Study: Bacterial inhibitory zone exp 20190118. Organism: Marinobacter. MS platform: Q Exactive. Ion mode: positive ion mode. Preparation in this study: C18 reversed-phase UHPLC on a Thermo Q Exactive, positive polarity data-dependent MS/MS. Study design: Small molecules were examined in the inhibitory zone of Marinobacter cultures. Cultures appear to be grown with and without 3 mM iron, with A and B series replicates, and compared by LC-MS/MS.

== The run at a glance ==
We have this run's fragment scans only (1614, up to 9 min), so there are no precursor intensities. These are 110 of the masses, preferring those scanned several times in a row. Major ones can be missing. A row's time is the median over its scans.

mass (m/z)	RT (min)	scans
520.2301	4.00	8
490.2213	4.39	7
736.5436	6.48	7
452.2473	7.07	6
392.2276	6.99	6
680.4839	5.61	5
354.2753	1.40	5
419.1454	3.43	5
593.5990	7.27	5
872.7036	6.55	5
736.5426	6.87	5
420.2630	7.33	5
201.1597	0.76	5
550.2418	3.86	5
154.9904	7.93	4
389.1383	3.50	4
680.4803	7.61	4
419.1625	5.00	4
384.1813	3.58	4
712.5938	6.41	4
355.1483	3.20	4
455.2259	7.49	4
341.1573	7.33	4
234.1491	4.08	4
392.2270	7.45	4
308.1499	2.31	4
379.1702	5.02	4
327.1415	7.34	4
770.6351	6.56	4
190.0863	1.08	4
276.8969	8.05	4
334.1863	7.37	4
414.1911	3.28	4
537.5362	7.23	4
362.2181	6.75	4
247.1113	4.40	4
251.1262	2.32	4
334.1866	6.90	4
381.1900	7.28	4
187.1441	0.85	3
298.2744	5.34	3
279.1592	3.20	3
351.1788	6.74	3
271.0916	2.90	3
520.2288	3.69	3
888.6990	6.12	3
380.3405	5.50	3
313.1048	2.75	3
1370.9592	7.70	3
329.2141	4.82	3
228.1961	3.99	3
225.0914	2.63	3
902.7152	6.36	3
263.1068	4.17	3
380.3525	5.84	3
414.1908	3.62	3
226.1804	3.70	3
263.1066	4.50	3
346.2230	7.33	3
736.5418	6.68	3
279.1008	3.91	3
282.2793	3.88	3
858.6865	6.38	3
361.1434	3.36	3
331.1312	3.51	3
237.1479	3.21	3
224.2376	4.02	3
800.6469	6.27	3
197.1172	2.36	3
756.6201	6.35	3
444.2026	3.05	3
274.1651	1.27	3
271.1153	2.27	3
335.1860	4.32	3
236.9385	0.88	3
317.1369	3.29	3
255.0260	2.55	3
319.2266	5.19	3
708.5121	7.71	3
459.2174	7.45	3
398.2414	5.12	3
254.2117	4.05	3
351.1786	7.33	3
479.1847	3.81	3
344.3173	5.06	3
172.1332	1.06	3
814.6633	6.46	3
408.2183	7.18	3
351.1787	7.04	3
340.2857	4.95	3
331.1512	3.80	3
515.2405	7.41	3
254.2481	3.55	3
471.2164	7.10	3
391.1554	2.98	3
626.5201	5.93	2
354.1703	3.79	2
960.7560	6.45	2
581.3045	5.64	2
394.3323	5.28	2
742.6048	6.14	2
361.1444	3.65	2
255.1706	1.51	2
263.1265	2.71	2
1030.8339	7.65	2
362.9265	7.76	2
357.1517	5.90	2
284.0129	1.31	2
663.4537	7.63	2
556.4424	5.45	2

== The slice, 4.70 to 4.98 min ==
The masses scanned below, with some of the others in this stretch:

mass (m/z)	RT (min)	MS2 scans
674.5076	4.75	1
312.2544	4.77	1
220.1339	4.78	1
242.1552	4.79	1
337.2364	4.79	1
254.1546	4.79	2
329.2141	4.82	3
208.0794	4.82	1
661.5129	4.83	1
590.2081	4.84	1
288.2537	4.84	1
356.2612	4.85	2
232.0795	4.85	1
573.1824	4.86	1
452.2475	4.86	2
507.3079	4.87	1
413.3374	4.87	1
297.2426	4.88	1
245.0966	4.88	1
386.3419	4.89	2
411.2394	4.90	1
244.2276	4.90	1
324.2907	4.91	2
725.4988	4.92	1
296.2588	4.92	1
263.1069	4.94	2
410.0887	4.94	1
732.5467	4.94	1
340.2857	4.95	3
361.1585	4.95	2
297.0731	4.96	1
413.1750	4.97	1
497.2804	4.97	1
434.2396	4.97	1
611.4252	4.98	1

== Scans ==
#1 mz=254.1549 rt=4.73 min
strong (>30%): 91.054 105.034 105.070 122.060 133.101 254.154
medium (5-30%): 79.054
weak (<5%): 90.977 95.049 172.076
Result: [M+H]+ of C17H19NO; best candidate, uncertain: N-(2-methyl-1-phenylpropan-2-yl)benzamide, CC(C)(Cc1ccccc1)NC(=O)c1ccccc1. Likely class: Benzene and substituted derivatives.
Structure candidates for C17H19NO [M+H]+, most likely first:
0.61 N-(2-methyl-1-phenylpropan-2-yl)benzamide, CC(C)(Cc1ccccc1)NC(=O)c1ccccc1
0.39 not listed
Fragment ions:
79.054 = C6H7+
91.054 = C7H7+
105.034 = C7H5O+
105.070 = C8H9+
122.060 = C7H8NO+
133.101 = C10H13+
254.154 = precursor

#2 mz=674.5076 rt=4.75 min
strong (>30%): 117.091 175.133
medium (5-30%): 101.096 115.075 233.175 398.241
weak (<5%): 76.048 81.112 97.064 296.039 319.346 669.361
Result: [M+NH4]+ of C33H68O12; best candidate, uncertain: PPG (11), CC(O)COC(C)COC(C)COC(C)COC(C)COC(C)COC(C)COC(C)COC(C)COC(C)COC(C)CO. Likely class: Organooxygen compounds.
Structure candidates for C33H68O12 [M+NH4]+, most likely first:
0.70 PPG (11), CC(O)COC(C)COC(C)COC(C)COC(C)COC(C)COC(C)COC(C)COC(C)COC(C)COC(C)CO
0.30 not listed
Fragment ions:
101.096 = C6H13O+
115.075 = C6H11O2+
117.091 = C6H13O2+
175.133 = C9H19O3+
233.175 = C12H25O4+

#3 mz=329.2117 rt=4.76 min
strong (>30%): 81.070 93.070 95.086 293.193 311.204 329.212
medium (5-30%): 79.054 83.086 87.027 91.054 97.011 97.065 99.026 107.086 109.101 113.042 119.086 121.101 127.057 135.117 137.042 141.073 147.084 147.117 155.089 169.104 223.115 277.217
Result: Tentative composition C18H33O3S+.
Fragment ions:
79.054 = C6H7+
81.070 = C6H9+
83.086 = C6H11+
87.027 = C4H7S+
91.054 = C7H7+
93.070 = C7H9+
95.086 = C7H11+
97.011 = C5H5S+
97.065 = C6H9O+
99.026 = C5H7S+
107.086 = C8H11+
109.101 = C8H13+
113.042 = C6H9S+
119.086 = C9H11+
121.101 = C9H13+
127.057 = C7H11S+
135.117 = C10H15+
137.042 = C8H9S+
141.073 = C8H13S+
147.084 = C7H15OS+
147.117 = C11H15+
155.089 = C9H15S+
169.104 = C10H17S+
277.217 = C18H29O2+
293.193 = C18H29OS+
311.204 = C18H31O2S+
329.212 = precursor

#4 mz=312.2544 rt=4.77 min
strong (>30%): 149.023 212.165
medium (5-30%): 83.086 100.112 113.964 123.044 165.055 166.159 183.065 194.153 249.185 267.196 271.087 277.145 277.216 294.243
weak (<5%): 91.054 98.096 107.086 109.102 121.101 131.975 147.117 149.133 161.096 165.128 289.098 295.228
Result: Tentative composition C18H34NO3+.
Fragment ions:
83.086 = C6H11+
100.112 = C6H14N+
123.044 = C7H7O2+
149.133 = C11H17+
166.159 = C11H20N+
194.153 = C12H20NO+
212.165 = C12H22NO2+
249.185 = C16H25O2+
267.196 = C16H27O3+
277.216 = C18H29O2+
294.243 = C18H32NO2+

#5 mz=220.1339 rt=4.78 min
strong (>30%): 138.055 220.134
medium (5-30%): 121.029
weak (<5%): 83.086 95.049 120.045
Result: Ion C13H18NO2+, likely [M+H]+ of C13H17NO2; structure open. Likely class: Benzene and substituted derivatives.
Structure candidates for C13H17NO2 [M+H]+, most likely first:
0.09 N-cyclohexyl-4-hydroxybenzamide, O=C(NC1CCCCC1)c1ccc(O)cc1
0.08 N-cyclohexyl-2-hydroxybenzamide, O=C(NC1CCCCC1)c1ccccc1O
0.83 not listed
Fragment ions:
83.086 = C6H11+
95.049 = C6H7O+
120.045 = C7H6NO+
121.029 = C7H5O2+
138.055 = C7H8NO2+
220.134 = precursor

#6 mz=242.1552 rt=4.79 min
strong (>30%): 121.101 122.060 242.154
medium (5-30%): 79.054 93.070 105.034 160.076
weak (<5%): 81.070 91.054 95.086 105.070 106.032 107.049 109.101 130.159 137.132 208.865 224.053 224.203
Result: Composition C16H20NO+; not identified further. Likely class: Benzene and substituted derivatives.
Fragment ions:
79.054 = C6H7+
93.070 = C7H9+
105.034 = C7H5O+
121.101 = C9H13+
122.060 = C7H8NO+
160.076 = C10H10NO+
242.154 = precursor

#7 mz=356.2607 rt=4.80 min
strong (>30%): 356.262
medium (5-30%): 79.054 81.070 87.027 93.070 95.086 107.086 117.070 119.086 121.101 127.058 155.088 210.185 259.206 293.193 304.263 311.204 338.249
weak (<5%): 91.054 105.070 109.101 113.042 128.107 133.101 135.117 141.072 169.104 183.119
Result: Neutral losses: H2O to 338.249, C2H7N to 311.204. Ranked ion formulas (unconfirmed): C20H38NO2S+, score 0.73. The first would be C20H37NO2S as [M+H]+. Assuming C20H38NO2S+: peaks explained: 338.249 C20H36NOS+, 311.204 C18H31O2S+, 304.263 C20H34NO+, 293.193 C18H29OS+, 259.206 C18H27O+, 210.185 C13H24NO+, 183.119 C11H19S+, 169.104 C10H17S+, 155.088 C9H15S+, 141.072 C8H13S+, 135.117 C10H15+, 133.101 C10H13+, 128.107 C7H14NO+, 127.058 C7H11S+, 121.101 C9H13+, 119.086 C9H11+, 117.070 C9H9+, 113.042 C6H9S+, 109.101 C8H13+, 107.086 C8H11+, 105.070 C8H9+, 95.086 C7H11+, 93.070 C7H9+, 91.054 C7H7+, 87.027 C4H7S+, 81.070 C6H9+, 79.054 C6H7+. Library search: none.

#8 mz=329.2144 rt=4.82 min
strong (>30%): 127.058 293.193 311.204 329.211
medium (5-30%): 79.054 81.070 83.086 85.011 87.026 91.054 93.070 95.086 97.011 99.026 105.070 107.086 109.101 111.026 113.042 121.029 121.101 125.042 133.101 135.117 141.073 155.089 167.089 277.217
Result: Tentative composition C18H33O3S+.
Fragment ions:
79.054 = C6H7+
81.070 = C6H9+
83.086 = C6H11+
85.011 = C4H5S+
87.026 = C4H7S+
91.054 = C7H7+
93.070 = C7H9+
95.086 = C7H11+
97.011 = C5H5S+
99.026 = C5H7S+
105.070 = C8H9+
107.086 = C8H11+
109.101 = C8H13+
111.026 = C6H7S+
113.042 = C6H9S+
121.029 = C7H5O2+
121.101 = C9H13+
125.042 = C7H9S+
127.058 = C7H11S+
133.101 = C10H13+
135.117 = C10H15+
141.073 = C8H13S+
155.089 = C9H15S+
167.089 = C10H15S+
277.217 = C18H29O2+
293.193 = C18H29OS+
311.204 = C18H31O2S+
329.211 = precursor

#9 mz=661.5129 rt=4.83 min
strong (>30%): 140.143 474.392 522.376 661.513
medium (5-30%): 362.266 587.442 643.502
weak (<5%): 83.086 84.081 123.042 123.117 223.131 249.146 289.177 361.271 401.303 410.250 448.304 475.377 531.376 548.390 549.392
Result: Neutral losses: H2O to 643.502. By mass alone: 140.143 C9H18N+. No confident formula. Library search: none.

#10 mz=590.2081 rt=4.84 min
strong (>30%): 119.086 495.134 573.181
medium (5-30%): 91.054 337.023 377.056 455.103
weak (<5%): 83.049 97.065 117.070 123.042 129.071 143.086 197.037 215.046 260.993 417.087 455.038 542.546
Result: Neutral losses: NH3 to 573.181. By mass alone: 119.086 C9H11+, 91.054 C7H7+. Possible markers: 91.054 (benzyl or tropylium). No confident formula. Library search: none.

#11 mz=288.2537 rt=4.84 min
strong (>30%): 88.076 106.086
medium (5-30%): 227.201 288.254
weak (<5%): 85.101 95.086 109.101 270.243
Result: Lauryl diethanolamide, CCCCCCCCCCCC(=O)N(CCO)CCO or a close isomer (C16H33NO3, [M+H]+). Likely class: Fatty Acyls.
Structure candidates for C16H33NO3 [M+H]+, most likely first:
0.16 Lauryl diethanolamide, CCCCCCCCCCCC(=O)N(CCO)CCO
0.84 not listed
Fragment ions:
88.076 = C4H10NO+
106.086 = C4H12NO2+
227.201 = C14H27O2+
270.243 = C16H32NO2+
288.254 = precursor

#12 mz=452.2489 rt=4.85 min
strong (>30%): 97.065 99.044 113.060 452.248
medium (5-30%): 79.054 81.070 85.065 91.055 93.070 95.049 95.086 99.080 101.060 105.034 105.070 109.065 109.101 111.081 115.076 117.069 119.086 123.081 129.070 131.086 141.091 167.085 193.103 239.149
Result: Ion C20H38NO10+, likely [M+NH4]+ of C20H34O10; structure open.
Fragment ions:
79.054 = C6H7+
81.070 = C6H9+
85.065 = C5H9O+
91.055 = C7H7+
93.070 = C7H9+
95.049 = C6H7O+
95.086 = C7H11+
97.065 = C6H9O+
99.044 = C5H7O2+
99.080 = C6H11O+
101.060 = C5H9O2+
105.034 = C7H5O+
105.070 = C8H9+
109.065 = C7H9O+
109.101 = C8H13+
111.081 = C7H11O+
113.060 = C6H9O2+
115.076 = C6H11O2+
117.069 = C9H9+
119.086 = C9H11+
123.081 = C8H11O+
129.070 = C10H9+
131.086 = C10H11+
141.091 = C8H13O2+
167.085 = C13H11+
193.103 = C15H13+
239.149 = C10H23O6+
452.248 = precursor

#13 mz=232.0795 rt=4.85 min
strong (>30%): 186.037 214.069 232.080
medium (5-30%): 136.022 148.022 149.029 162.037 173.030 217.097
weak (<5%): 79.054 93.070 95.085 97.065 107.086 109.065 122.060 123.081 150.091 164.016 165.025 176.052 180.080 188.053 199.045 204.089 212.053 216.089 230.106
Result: Composition C13H14NOS+; not identified further.
Fragment ions:
79.054 = C6H7+
136.022 = C7H6NS+
148.022 = C8H6NS+
162.037 = C9H8NS+
173.030 = C10H7NS+•
186.037 = C11H8NS+
214.069 = C13H12NS+
232.080 = precursor

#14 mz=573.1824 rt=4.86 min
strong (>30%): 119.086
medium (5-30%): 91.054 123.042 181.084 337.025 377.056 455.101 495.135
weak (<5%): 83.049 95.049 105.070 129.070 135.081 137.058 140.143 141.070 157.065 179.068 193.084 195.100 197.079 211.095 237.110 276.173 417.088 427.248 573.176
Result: Neutral losses: C6H6 to 495.135. By mass alone: 119.086 C9H11+, 91.054 C7H7+. Possible markers: 91.054 (benzyl or tropylium). No confident formula. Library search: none.

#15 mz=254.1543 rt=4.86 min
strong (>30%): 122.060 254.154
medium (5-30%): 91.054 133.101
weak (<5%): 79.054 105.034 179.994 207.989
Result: Composition C17H20NO+; not identified further. Likely class: Benzene and substituted derivatives.
Fragment ions:
79.054 = C6H7+
91.054 = C7H7+
105.034 = C7H5O+
122.060 = C7H8NO+
133.101 = C10H13+
254.154 = precursor

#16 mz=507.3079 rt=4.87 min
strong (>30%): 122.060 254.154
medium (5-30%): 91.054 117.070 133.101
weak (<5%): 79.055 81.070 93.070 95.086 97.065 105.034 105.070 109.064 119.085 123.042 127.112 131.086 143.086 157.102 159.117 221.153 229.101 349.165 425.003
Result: By mass alone: 133.101 C10H13+, 117.070 C9H9+, 91.054 C7H7+. Ranked ion formulas (unconfirmed): C27H43N2O7+, score 0.10. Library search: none.

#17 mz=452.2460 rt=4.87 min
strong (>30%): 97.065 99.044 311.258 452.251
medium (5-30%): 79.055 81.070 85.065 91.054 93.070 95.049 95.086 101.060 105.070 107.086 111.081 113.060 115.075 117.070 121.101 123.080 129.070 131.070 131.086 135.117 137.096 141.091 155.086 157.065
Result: Ion C20H38NO10+, likely [M+NH4]+ of C20H34O10; structure open. A better scan would help confirm this.
Fragment ions:
79.055 = C6H7+
81.070 = C6H9+
85.065 = C5H9O+
91.054 = C7H7+
93.070 = C7H9+
95.049 = C6H7O+
95.086 = C7H11+
97.065 = C6H9O+
99.044 = C5H7O2+
101.060 = C5H9O2+
105.070 = C8H9+
107.086 = C8H11+
111.081 = C7H11O+
113.060 = C6H9O2+
115.075 = C6H11O2+
117.070 = C9H9+
121.101 = C9H13+
123.080 = C8H11O+
129.070 = C10H9+
131.070 = C6H11O3+
131.086 = C10H11+
135.117 = C10H15+
137.096 = C9H13O+
141.091 = C8H13O2+
155.086 = C12H11+
157.065 = C11H9O+
311.258 = C19H35O3+
452.251 = precursor

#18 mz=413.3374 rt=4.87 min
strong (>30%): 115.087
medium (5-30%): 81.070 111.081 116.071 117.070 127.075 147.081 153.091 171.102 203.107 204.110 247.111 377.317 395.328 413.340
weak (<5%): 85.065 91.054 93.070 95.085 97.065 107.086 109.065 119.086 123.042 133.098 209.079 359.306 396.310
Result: Ion C23H45N2O4+, likely [M+H]+ of C23H44N2O4; structure open. Likely class: Carboxylic acids and derivatives.
Fragment ions:
81.070 = C6H9+
109.065 = C7H9O+
111.081 = C7H11O+
115.087 = C5H11N2O+
116.071 = C5H10NO2+
117.070 = C9H9+
127.075 = C7H11O2+
147.081 = C10H11O+
153.091 = C9H13O2+
171.102 = C9H15O3+
203.107 = C13H15O2+
377.317 = C23H41N2O2+
395.328 = C23H43N2O3+
413.340 = precursor

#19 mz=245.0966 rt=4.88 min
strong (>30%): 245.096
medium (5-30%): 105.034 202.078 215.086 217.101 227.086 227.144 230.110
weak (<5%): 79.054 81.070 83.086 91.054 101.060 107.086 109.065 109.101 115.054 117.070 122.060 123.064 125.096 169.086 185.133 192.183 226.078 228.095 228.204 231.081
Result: Composition C18H13O+; not identified further.
Fragment ions:
79.054 = C6H7+
91.054 = C7H7+
105.034 = C7H5O+
115.054 = C9H7+
202.078 = C16H10+•
215.086 = C17H11+
217.101 = C17H13+
226.078 = C18H10+•
227.086 = C18H11+
228.095 = C18H12+•
231.081 = C17H11O+
245.096 = precursor

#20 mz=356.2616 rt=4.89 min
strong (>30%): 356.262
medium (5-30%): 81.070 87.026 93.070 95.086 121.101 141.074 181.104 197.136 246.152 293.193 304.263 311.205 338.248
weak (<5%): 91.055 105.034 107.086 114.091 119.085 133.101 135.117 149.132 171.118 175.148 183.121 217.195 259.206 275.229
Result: Neutral losses: C2H7N to 311.205. Ranked ion formulas (unconfirmed): C20H38NO2S+, score 0.89. The first would be C20H37NO2S as [M+H]+. Assuming C20H38NO2S+: assigned product ions: 311.205 C18H31O2S+, 304.263 C20H34NO+, 293.193 C18H29OS+, 259.206 C18H27O+, 246.152 C12H24NO2S+, 217.195 C16H25+, 197.136 C12H21S+, 183.121 C11H19S+, 181.104 C11H17S+, 175.148 C13H19+, 149.132 C11H17+, 141.074 C8H13S+, 135.117 C10H15+, 133.101 C10H13+, 121.101 C9H13+, 119.085 C9H11+, 114.091 C6H12NO+, 107.086 C8H11+, 105.034 C7H5O+, 95.086 C7H11+, 93.070 C7H9+, 91.055 C7H7+, 87.026 C4H7S+, 81.070 C6H9+. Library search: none.

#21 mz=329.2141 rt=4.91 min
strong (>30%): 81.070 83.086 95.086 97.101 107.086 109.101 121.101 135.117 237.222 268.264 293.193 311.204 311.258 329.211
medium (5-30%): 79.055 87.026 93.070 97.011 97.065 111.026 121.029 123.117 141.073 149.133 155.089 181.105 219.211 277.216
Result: Neutral losses: H2O to 311.204, 2 H2O to 293.193. Ranked ion formulas (unconfirmed): C18H33O3S+, score 0.56. Assuming C18H33O3S+: assigned product ions: 311.204 C18H31O2S+, 293.193 C18H29OS+, 277.216 C18H29O2+, 237.222 C16H29O+, 219.211 C16H27+, 181.105 C11H17S+, 155.089 C9H15S+, 149.133 C11H17+, 141.073 C8H13S+, 135.117 C10H15+, 123.117 C9H15+, 121.101 C9H13+, 121.029 C7H5O2+, 111.026 C6H7S+, 109.101 C8H13+, 107.086 C8H11+, 97.101 C7H13+, 97.065 C6H9O+, 97.011 C5H5S+, 95.086 C7H11+, 93.070 C7H9+, 87.026 C4H7S+, 83.086 C6H11+, 81.070 C6H9+, 79.055 C6H7+. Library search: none.

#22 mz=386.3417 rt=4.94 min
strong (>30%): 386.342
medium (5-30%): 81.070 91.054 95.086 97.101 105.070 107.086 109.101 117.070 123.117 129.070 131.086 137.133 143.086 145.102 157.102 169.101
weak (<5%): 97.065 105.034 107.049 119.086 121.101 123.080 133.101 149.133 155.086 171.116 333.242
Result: Ion C26H44NO+, likely [M+H]+ of C26H43NO; structure open.
Fragment ions:
81.070 = C6H9+
91.054 = C7H7+
95.086 = C7H11+
97.065 = C6H9O+
97.101 = C7H13+
105.034 = C7H5O+
105.070 = C8H9+
107.049 = C7H7O+
107.086 = C8H11+
109.101 = C8H13+
117.070 = C9H9+
119.086 = C9H11+
121.101 = C9H13+
123.080 = C8H11O+
123.117 = C9H15+
129.070 = C10H9+
131.086 = C10H11+
133.101 = C10H13+
137.133 = C10H17+
143.086 = C11H11+
145.102 = C11H13+
149.133 = C11H17+
155.086 = C12H11+
157.102 = C12H13+
169.101 = C13H13+
171.116 = C13H15+
386.342 = precursor

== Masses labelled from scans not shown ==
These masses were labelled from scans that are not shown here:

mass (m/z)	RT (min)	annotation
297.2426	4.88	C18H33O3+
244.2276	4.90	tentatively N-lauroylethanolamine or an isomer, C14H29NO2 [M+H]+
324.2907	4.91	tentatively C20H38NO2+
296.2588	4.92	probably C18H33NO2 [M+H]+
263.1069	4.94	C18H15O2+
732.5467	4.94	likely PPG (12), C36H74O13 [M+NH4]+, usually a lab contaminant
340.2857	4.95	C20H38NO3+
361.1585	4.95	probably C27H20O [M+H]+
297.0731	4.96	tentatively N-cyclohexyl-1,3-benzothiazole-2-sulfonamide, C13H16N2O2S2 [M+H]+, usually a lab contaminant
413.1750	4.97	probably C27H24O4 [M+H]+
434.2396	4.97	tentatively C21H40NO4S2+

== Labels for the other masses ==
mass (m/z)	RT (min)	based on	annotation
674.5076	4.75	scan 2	tentatively PPG (11), C33H68O12 [M+NH4]+, usually a lab contaminant
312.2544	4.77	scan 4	tentatively C18H34NO3+
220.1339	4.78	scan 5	probably C13H17NO2 [M+H]+
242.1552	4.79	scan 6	C16H20NO+
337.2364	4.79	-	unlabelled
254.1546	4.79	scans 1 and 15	tentatively N-(2-methyl-1-phenylpropan-2-yl)benzamide, C17H19NO [M+H]+
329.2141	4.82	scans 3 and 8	tentatively C18H33O3S+
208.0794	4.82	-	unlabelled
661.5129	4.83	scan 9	unlabelled
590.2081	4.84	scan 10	unlabelled
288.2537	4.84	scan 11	Lauryl diethanolamide or an isomer, C16H33NO3 [M+H]+, usually a lab contaminant
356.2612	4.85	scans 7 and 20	unlabelled
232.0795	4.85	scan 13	C13H14NOS+
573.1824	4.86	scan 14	unlabelled
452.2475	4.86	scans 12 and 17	probably C20H34O10 [M+NH4]+
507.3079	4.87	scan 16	unlabelled
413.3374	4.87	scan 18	probably C23H44N2O4 [M+H]+
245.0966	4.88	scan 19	C18H13O+
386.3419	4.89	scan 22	probably C26H43NO [M+H]+
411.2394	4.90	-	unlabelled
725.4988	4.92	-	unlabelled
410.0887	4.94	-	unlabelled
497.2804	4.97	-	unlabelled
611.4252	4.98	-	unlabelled